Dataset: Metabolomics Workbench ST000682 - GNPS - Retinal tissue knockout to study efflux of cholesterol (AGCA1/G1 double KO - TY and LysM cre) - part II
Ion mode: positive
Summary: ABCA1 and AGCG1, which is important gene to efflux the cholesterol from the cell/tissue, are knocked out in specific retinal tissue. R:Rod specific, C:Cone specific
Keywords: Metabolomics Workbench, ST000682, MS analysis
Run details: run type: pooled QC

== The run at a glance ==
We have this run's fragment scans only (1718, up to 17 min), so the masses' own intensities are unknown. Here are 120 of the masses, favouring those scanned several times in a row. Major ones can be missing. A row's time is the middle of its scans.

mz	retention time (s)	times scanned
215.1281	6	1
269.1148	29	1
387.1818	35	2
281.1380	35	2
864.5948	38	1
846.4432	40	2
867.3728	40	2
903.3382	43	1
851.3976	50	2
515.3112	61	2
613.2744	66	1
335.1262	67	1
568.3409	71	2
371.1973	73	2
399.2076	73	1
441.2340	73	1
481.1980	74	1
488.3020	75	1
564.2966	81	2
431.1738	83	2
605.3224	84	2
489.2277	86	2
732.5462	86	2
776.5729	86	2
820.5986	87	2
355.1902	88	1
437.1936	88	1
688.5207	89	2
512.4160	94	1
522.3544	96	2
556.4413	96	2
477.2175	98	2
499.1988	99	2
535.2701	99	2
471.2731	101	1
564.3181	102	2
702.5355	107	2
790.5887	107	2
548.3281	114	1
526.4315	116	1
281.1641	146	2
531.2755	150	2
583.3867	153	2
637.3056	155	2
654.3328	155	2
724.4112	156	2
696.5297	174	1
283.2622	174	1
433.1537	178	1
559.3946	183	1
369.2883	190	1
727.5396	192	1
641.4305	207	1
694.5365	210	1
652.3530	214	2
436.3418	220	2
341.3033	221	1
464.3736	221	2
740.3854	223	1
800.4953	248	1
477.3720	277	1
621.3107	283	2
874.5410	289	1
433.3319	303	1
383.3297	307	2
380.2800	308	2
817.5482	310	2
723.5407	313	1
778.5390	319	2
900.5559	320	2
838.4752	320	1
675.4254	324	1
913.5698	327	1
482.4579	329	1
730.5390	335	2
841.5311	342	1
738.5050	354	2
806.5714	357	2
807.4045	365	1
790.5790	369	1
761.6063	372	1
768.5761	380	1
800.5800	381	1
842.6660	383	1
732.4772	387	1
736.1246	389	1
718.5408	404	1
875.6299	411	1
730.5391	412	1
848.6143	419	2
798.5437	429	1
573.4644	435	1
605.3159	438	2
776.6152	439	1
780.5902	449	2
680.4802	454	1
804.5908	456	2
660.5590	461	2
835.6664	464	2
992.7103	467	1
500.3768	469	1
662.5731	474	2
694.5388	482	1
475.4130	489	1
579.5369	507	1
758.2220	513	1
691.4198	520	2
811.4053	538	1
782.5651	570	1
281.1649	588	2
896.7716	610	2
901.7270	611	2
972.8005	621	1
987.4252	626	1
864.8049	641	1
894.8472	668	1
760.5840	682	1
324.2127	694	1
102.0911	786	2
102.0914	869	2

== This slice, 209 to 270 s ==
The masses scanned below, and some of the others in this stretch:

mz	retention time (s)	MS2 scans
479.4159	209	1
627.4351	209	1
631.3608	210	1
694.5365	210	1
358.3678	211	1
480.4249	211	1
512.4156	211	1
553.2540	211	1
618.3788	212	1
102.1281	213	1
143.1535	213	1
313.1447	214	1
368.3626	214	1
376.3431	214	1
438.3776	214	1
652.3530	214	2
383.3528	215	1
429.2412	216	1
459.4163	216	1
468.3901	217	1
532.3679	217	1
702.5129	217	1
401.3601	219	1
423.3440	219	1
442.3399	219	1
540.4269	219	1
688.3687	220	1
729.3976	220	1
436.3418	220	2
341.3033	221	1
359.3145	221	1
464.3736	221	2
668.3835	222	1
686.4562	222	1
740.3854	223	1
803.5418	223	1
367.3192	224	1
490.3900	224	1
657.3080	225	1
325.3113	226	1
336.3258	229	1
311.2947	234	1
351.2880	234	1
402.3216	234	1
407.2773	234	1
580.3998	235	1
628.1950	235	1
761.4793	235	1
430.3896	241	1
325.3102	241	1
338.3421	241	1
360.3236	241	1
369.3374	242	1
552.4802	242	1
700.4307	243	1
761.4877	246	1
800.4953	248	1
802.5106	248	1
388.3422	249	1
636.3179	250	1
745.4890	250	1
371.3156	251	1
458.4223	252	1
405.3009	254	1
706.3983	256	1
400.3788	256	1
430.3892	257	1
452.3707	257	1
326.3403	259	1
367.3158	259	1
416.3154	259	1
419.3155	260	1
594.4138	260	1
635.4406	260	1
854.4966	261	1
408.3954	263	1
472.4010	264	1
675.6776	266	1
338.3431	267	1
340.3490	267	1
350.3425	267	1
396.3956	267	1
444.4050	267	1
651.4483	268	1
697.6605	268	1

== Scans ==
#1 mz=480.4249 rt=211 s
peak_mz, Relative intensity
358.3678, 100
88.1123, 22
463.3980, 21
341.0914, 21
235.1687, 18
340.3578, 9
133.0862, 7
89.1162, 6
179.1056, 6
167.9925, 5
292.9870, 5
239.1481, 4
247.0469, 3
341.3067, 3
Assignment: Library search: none. No formula scored well. Neutral losses: NH3 to 463.3980. By mass alone: 133.0862 C6H13O3+, 88.1123 C5H14N+.

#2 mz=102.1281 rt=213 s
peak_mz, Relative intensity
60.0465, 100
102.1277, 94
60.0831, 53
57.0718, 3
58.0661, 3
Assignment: Tentative composition C6H16N+. Much of the strong signal is not assigned to this ion.

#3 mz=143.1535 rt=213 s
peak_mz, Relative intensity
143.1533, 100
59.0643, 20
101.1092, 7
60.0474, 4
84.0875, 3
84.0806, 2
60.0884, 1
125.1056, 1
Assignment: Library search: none. No formula scored well. Neutral losses: C3H9N to 84.0806. By mass alone: 84.0806 C5H10N+.

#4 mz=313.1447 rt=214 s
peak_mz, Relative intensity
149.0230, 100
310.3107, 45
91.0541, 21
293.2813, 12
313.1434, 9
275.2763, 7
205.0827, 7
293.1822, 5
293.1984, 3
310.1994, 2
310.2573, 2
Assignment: Tentatively Benzyl butyl phthalate, CCCCOC(=O)c1ccccc1C(=O)OCc1ccccc1 or a related isomer (C19H20O4, [M+H]+).
Peak assignments: m/z 91.0541 C7H7+; m/z 149.0230 C8H5O3+; m/z 313.1434 precursor

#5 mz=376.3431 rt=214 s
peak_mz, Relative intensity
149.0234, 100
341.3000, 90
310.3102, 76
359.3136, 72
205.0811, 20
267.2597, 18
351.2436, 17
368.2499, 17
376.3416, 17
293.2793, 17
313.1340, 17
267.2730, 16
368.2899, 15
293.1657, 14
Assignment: Tentative composition C21H46NO4+.

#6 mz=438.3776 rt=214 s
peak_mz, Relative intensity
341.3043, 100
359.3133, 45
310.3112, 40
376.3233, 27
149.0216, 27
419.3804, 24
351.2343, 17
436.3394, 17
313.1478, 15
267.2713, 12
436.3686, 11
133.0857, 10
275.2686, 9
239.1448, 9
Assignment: Tentative composition C23H52NO6+. The call may need more than this one scan.
Peak assignments: m/z 310.3112 C20H40NO+; m/z 341.3043 C21H41O3+; m/z 359.3133 C21H43O4+

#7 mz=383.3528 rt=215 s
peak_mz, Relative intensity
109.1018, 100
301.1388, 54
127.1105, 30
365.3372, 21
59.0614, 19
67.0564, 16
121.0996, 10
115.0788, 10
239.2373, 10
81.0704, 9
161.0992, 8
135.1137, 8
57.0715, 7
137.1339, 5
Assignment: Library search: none. No formula scored well. By mass alone: 109.1018 C8H13+, 81.0704 C6H9+, 59.0614 C2H7N2+.

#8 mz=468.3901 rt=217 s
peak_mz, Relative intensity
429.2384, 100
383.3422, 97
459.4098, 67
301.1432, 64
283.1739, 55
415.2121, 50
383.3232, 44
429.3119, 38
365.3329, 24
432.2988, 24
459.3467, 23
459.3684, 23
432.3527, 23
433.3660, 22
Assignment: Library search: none. No formula scored well.

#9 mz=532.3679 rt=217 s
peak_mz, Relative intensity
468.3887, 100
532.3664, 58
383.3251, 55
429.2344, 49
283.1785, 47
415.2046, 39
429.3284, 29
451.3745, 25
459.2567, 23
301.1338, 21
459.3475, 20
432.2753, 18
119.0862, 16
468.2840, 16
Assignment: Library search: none. No formula scored well. By mass alone: 119.0862 C9H11+.

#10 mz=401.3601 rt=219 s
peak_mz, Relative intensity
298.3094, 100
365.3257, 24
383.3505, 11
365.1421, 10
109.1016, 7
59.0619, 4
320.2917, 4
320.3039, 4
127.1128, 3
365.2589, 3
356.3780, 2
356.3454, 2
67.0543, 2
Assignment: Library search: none. No formula scored well. Neutral losses: H2O to 383.3505. By mass alone: 109.1016 C8H13+.

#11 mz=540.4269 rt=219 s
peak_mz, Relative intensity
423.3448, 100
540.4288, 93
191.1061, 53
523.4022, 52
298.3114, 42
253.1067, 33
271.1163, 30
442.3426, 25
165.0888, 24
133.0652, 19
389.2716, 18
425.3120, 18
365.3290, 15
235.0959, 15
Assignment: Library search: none. Tentative formulas, best first: C31H58NO6+, score 0.87. If right, neutral C31H54O6, [M+NH4]+. If C31H58NO6+: peaks explained: 523.4022 C31H55O6+, 423.3448 C26H47O4+, 298.3114 C19H40NO+, 271.1163 C13H19O6+, 253.1067 C13H17O5+, 235.0959 C13H15O4+, 191.1061 C12H15O2+, 133.0652 C9H9O+.

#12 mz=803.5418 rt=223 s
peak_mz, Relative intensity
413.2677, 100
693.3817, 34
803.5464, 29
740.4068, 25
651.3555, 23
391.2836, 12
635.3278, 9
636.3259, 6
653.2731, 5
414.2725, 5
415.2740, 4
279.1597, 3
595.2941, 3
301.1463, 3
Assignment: Tentative composition C48H76NaO8+.

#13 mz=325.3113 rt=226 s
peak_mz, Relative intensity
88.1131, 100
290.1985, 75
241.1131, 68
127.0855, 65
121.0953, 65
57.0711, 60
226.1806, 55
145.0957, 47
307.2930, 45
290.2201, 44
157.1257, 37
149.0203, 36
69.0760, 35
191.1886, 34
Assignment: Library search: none. No formula scored well.

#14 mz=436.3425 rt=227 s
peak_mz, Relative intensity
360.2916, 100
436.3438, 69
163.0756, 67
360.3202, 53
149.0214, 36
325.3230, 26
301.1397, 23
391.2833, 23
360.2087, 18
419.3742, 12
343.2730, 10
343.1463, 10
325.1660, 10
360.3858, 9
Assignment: Tentative composition C26H46NO4+.
Peak assignments: m/z 163.0756 C10H11O2+; m/z 360.2916 C23H38NO2+ loss of C3H8O2; m/z 391.2833 C24H39O4+ loss of C2H7N; m/z 436.3438 precursor

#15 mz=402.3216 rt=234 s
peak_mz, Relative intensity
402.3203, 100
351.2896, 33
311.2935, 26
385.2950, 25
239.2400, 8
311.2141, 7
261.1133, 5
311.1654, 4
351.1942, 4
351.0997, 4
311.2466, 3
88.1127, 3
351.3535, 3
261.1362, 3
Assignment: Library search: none. Tentative formulas, best first: C22H44NO5+, score 0.78. If C22H44NO5+: assigned ions: 385.2950 C22H41O5+, 311.2935 C20H39O2+. Neutral losses: NH3 to 385.2950.

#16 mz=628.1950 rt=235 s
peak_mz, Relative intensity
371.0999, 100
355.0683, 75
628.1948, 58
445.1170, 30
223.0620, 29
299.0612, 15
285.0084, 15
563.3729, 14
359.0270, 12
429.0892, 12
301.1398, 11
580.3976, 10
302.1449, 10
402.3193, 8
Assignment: Likely siloxane background ion.

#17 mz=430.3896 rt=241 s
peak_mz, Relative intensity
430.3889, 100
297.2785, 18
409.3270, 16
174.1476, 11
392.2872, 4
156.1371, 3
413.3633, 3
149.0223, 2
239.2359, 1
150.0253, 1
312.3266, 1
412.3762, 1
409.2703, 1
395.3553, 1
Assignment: C25H52NO4+; most likely C25H51NO4 as [M+H]+. No structure assigned. Likely class: Fatty Acyls.
Peak assignments: m/z 174.1476 C9H20NO2+; m/z 239.2359 C16H31O+; m/z 297.2785 C19H37O2+; m/z 312.3266 C20H42NO+; m/z 412.3762 C25H50NO3+ loss of H2O; m/z 413.3633 C25H49O4+ loss of NH3; m/z 430.3889 precursor
Candidates for C25H51NO4 [M+H]+, with the chance of each: CCCCCCCCCCCCCCCC(=O)OC(C)CN(CC(C)O)CC(C)O (in silico): 0.17; none of these: 0.83

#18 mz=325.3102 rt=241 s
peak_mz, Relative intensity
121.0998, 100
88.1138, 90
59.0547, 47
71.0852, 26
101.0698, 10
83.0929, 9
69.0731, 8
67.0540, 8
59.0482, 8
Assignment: Tentative composition C21H41O2+.

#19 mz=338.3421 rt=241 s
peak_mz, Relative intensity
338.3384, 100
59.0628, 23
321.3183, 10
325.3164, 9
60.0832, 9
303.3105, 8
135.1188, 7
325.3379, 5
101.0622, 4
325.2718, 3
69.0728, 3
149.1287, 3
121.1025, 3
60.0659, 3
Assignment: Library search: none. No formula scored well.

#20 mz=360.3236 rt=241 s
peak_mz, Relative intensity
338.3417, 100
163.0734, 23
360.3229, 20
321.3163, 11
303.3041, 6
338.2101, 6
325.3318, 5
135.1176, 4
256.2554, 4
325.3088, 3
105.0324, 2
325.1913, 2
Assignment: Tentative composition C22H43NNaO+. Much of the strong signal is not assigned to this ion.

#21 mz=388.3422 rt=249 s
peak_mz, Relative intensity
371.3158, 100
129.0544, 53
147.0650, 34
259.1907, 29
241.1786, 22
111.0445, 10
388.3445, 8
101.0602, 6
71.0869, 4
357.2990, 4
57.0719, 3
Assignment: Ion formula C22H46NO4+; adduct and structure open. Likely class: Fatty Acyls.
Peak assignments: m/z 101.0602 C5H9O2+; m/z 111.0445 C6H7O2+; m/z 129.0544 C6H9O3+; m/z 147.0650 C6H11O4+; m/z 259.1907 C14H27O4+; m/z 371.3158 C22H43O4+ loss of NH3; m/z 388.3445 precursor

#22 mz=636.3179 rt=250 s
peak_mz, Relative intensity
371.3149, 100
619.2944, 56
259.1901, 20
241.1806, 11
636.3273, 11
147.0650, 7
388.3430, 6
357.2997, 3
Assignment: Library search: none. Tentative formulas, best first: C33H50NO9S+, score 0.19.

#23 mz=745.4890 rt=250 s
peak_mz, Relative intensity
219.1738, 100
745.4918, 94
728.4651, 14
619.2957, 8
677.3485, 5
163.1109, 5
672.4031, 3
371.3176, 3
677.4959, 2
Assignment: [M+NH4]+ of C44H61N3O6; best candidate, uncertain: CC(C)(C)c1cc(Cn2c(=O)n(Cc3cc(C(C)(C)C)c(O)c(C(C)(C)C)c3)c(=O)n(Cc3cc(C(C)(C)C)c(O)c(C(C)(C)C)c3)c2=O)ccc1O. Likely class: Benzene and substituted derivatives.
Peak assignments: m/z 163.1109 C11H15O+; m/z 219.1738 C15H23O+; m/z 728.4651 C44H62N3O6+ loss of NH3; m/z 745.4918 precursor
Candidates for C44H61N3O6 [M+NH4]+, with the chance of each: CC(C)(C)c1cc(Cn2c(=O)n(Cc3cc(C(C)(C)C)c(O)c(C(C)(C)C)c3)c(=O)n(Cc3cc(C(C)(C)C)c(O)c(C(C)(C)C)c3)c2=O)ccc1O: 0.66; none of these: 0.34

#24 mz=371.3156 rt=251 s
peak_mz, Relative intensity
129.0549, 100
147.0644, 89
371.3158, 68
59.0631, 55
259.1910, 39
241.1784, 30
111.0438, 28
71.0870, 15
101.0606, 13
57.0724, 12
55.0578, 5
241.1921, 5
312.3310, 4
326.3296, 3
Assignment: [M+H]+ of C22H42O4; best candidate, uncertain: Di(2-ethylhexyl) adipate, CCCCC(CC)COC(=O)CCCCC(=O)OCC(CC)CCCC.
Peak assignments: m/z 101.0606 C5H9O2+; m/z 111.0438 C6H7O2+; m/z 129.0549 C6H9O3+; m/z 147.0644 C6H11O4+; m/z 241.1784 C14H25O3+; m/z 259.1910 C14H27O4+; m/z 371.3158 precursor
Candidates for C22H42O4 [M+H]+, with the chance of each: Di(2-ethylhexyl) adipate, CCCCC(CC)COC(=O)CCCCC(=O)OCC(CC)CCCC: 0.57; Dioctyl adipate, CCCCCCCCOC(=O)CCCCC(=O)OCCCCCCCC: 0.12; bis(6-methylheptyl) hexanedioate, CC(C)CCCCCOC(=O)CCCCC(=O)OCCCCCC(C)C: 0.04; none of these: 0.27

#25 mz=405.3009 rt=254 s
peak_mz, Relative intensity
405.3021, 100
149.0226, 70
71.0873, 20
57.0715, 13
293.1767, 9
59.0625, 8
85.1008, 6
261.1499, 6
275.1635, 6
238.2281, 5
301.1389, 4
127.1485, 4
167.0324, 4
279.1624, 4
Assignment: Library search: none. Tentative formulas, best first: C25H41O4+, score 0.41. By mass alone: 127.1485 C9H19+, 85.1008 C6H13+.

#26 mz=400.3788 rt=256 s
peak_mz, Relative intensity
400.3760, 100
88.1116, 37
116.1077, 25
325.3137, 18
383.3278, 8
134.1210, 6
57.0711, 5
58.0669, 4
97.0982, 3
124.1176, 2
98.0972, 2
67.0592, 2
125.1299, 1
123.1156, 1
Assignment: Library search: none. No formula scored well. By mass alone: 116.1077 C6H14NO+, 98.0972 C6H12N+, 88.1116 C5H14N+.

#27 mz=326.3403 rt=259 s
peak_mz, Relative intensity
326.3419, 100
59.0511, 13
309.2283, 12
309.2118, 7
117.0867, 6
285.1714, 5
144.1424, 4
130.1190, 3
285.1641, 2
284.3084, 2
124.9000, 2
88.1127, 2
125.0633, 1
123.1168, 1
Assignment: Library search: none. No formula scored well. By mass alone: 123.1168 C9H15+, 88.1127 C5H14N+.

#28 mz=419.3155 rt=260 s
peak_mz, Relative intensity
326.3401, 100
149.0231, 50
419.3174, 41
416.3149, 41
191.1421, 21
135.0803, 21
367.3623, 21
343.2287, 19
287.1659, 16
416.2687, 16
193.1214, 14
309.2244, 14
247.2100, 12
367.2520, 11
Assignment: Tentative composition C26H43O4+. Much of the strong signal is not assigned to this ion.

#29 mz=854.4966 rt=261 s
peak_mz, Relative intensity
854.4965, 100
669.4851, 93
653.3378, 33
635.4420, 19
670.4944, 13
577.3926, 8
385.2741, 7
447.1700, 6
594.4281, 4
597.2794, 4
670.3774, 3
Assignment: [M+H]+ of PS 42:11, C48H72NO10P (rule-based lipid annotation). Sum composition; the individual chains are not resolved.
Peak assignments: m/z 385.2741 C25H37O3+; m/z 447.1700 C27H28O4P+; m/z 597.2794 C30H46O10P+; m/z 670.4944 C41H69NO4P+; m/z 854.4965 precursor

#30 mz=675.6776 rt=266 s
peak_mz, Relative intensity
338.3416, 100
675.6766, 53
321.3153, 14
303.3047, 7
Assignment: Ion formula C44H87N2O2+; adduct and structure open. Likely class: Fatty Acyls.
Peak assignments: m/z 303.3047 C22H39+; m/z 321.3153 C22H41O+; m/z 338.3416 C22H44NO+; m/z 675.6766 precursor

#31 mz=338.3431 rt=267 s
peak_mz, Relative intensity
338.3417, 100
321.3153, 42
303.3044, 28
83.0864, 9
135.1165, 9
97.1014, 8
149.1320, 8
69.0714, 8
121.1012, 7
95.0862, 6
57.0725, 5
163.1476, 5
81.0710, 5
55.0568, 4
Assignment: Ion formula C22H44NO+; adduct and structure open. Likely class: Fatty Acyls.
Peak assignments: m/z 83.0864 C6H11+; m/z 95.0862 C7H11+; m/z 97.1014 C7H13+; m/z 121.1012 C9H13+; m/z 135.1165 C10H15+; m/z 149.1320 C11H17+; m/z 163.1476 C12H19+; m/z 303.3044 C22H39+ loss of H2O + NH3; m/z 321.3153 C22H41O+ loss of NH3; m/z 338.3417 precursor

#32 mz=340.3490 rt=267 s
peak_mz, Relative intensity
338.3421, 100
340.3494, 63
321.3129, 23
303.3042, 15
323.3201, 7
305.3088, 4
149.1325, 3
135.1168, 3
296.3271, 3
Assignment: Ion formula C22H44NO+; adduct and structure open. Likely class: Fatty Acyls. The selected precursor is its M+2 isotope peak.

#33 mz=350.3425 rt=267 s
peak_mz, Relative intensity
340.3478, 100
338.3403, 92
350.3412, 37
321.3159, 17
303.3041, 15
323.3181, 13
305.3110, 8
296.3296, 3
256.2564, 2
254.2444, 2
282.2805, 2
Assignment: Tentative composition C23H44NO+.
Peak assignments: m/z 303.3041 C22H39+ loss of CH5NO; m/z 321.3159 C22H41O+ loss of CH3N; m/z 350.3412 precursor

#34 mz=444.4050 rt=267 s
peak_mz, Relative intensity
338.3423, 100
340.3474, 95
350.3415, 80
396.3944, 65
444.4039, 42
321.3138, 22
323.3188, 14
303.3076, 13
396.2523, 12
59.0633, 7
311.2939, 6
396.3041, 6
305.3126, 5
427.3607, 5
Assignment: Tentative composition C26H54NO4+.

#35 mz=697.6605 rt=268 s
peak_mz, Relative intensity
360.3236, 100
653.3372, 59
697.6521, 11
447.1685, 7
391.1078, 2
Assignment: [2M+Na]+ of FA 22:1 amide, C22H43NO. Another ion of the same compound would help confirm this.

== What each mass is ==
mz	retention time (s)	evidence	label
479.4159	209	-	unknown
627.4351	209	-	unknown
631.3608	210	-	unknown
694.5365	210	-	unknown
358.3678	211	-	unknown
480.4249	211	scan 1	unknown
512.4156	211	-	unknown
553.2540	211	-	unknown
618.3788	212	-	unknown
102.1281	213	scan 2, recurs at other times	tentatively C6H16N+ (the spectrum may be mixed) (perhaps background, or a peak's tail)
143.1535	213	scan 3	unknown
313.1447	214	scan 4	tentatively Benzyl butyl phthalate or an isomer, C19H20O4 [M+H]+, usually a lab contaminant
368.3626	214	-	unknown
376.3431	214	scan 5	tentatively C21H46NO4+
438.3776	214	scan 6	tentatively C23H52NO6+
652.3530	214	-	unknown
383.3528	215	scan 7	unknown
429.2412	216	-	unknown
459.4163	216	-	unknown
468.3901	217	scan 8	unknown
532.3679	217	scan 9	unknown
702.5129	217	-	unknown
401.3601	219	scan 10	unknown
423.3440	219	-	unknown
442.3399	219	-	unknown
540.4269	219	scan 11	unknown
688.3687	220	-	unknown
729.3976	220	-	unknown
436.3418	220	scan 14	tentatively C26H46NO4+
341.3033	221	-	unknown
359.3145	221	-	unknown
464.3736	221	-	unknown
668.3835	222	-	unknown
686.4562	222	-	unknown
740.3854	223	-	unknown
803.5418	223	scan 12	tentatively C48H76NaO8+
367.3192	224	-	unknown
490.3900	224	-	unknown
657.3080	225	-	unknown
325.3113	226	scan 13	unknown
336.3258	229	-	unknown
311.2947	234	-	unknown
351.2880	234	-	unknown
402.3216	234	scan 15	unknown
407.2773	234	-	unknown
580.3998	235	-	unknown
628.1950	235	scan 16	probably a siloxane background ion
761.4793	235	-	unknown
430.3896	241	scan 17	probably C25H51NO4 [M+H]+
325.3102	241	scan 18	tentatively C21H41O2+
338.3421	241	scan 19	unknown
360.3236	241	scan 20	tentatively C22H43NNaO+ (the spectrum may be mixed)
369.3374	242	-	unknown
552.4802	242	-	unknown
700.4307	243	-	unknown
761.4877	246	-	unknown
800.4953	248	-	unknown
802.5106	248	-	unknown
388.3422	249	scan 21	C22H46NO4+
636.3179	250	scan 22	unknown
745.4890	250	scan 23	tentatively CC(C)(C)c1cc(Cn2c(=O)n(Cc3cc(C(C)(C)C)c(O)c(C(C)(C)C)c3)c(=O)n(Cc3cc(C(C)(C)C)c(O)c(C(C)(C)C)c3)c2=O)ccc1O, C44H61N3O6 [M+NH4]+, usually a lab contaminant
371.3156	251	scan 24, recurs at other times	tentatively Di(2-ethylhexyl) adipate, C22H42O4 [M+H]+, usually a lab contaminant (perhaps background, or a peak's tail)
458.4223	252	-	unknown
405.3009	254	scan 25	unknown
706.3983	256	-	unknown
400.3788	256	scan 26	unknown
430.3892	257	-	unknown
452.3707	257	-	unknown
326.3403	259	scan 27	unknown
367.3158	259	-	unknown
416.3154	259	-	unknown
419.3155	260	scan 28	tentatively C26H43O4+ (the spectrum may be mixed)
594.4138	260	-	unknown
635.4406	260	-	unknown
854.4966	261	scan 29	PS 42:11, C48H72NO10P [M+H]+
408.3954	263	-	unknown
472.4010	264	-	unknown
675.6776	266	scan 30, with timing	probably [2M+H]+ of the molecule that gives 697.6605 (likely FA 22:1 amide), usually a lab contaminant
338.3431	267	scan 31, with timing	probably [M+H]+ of the molecule that gives 697.6605 (likely FA 22:1 amide), usually a lab contaminant
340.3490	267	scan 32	perhaps an isotope peak of C22H44NO+
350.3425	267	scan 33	tentatively C23H44NO+
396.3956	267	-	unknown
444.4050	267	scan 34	tentatively C26H54NO4+
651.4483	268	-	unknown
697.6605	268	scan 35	likely FA 22:1 amide, C22H43NO [2M+Na]+, usually a lab contaminant

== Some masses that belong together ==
- At 268 s, 3 masses probably come from one molecule, likely FA 22:1 amide (C22H43NO), usually a lab contaminant: 697.6605 [2M+Na]+, 338.3431 [M+H]+ and 675.6776 [2M+H]+.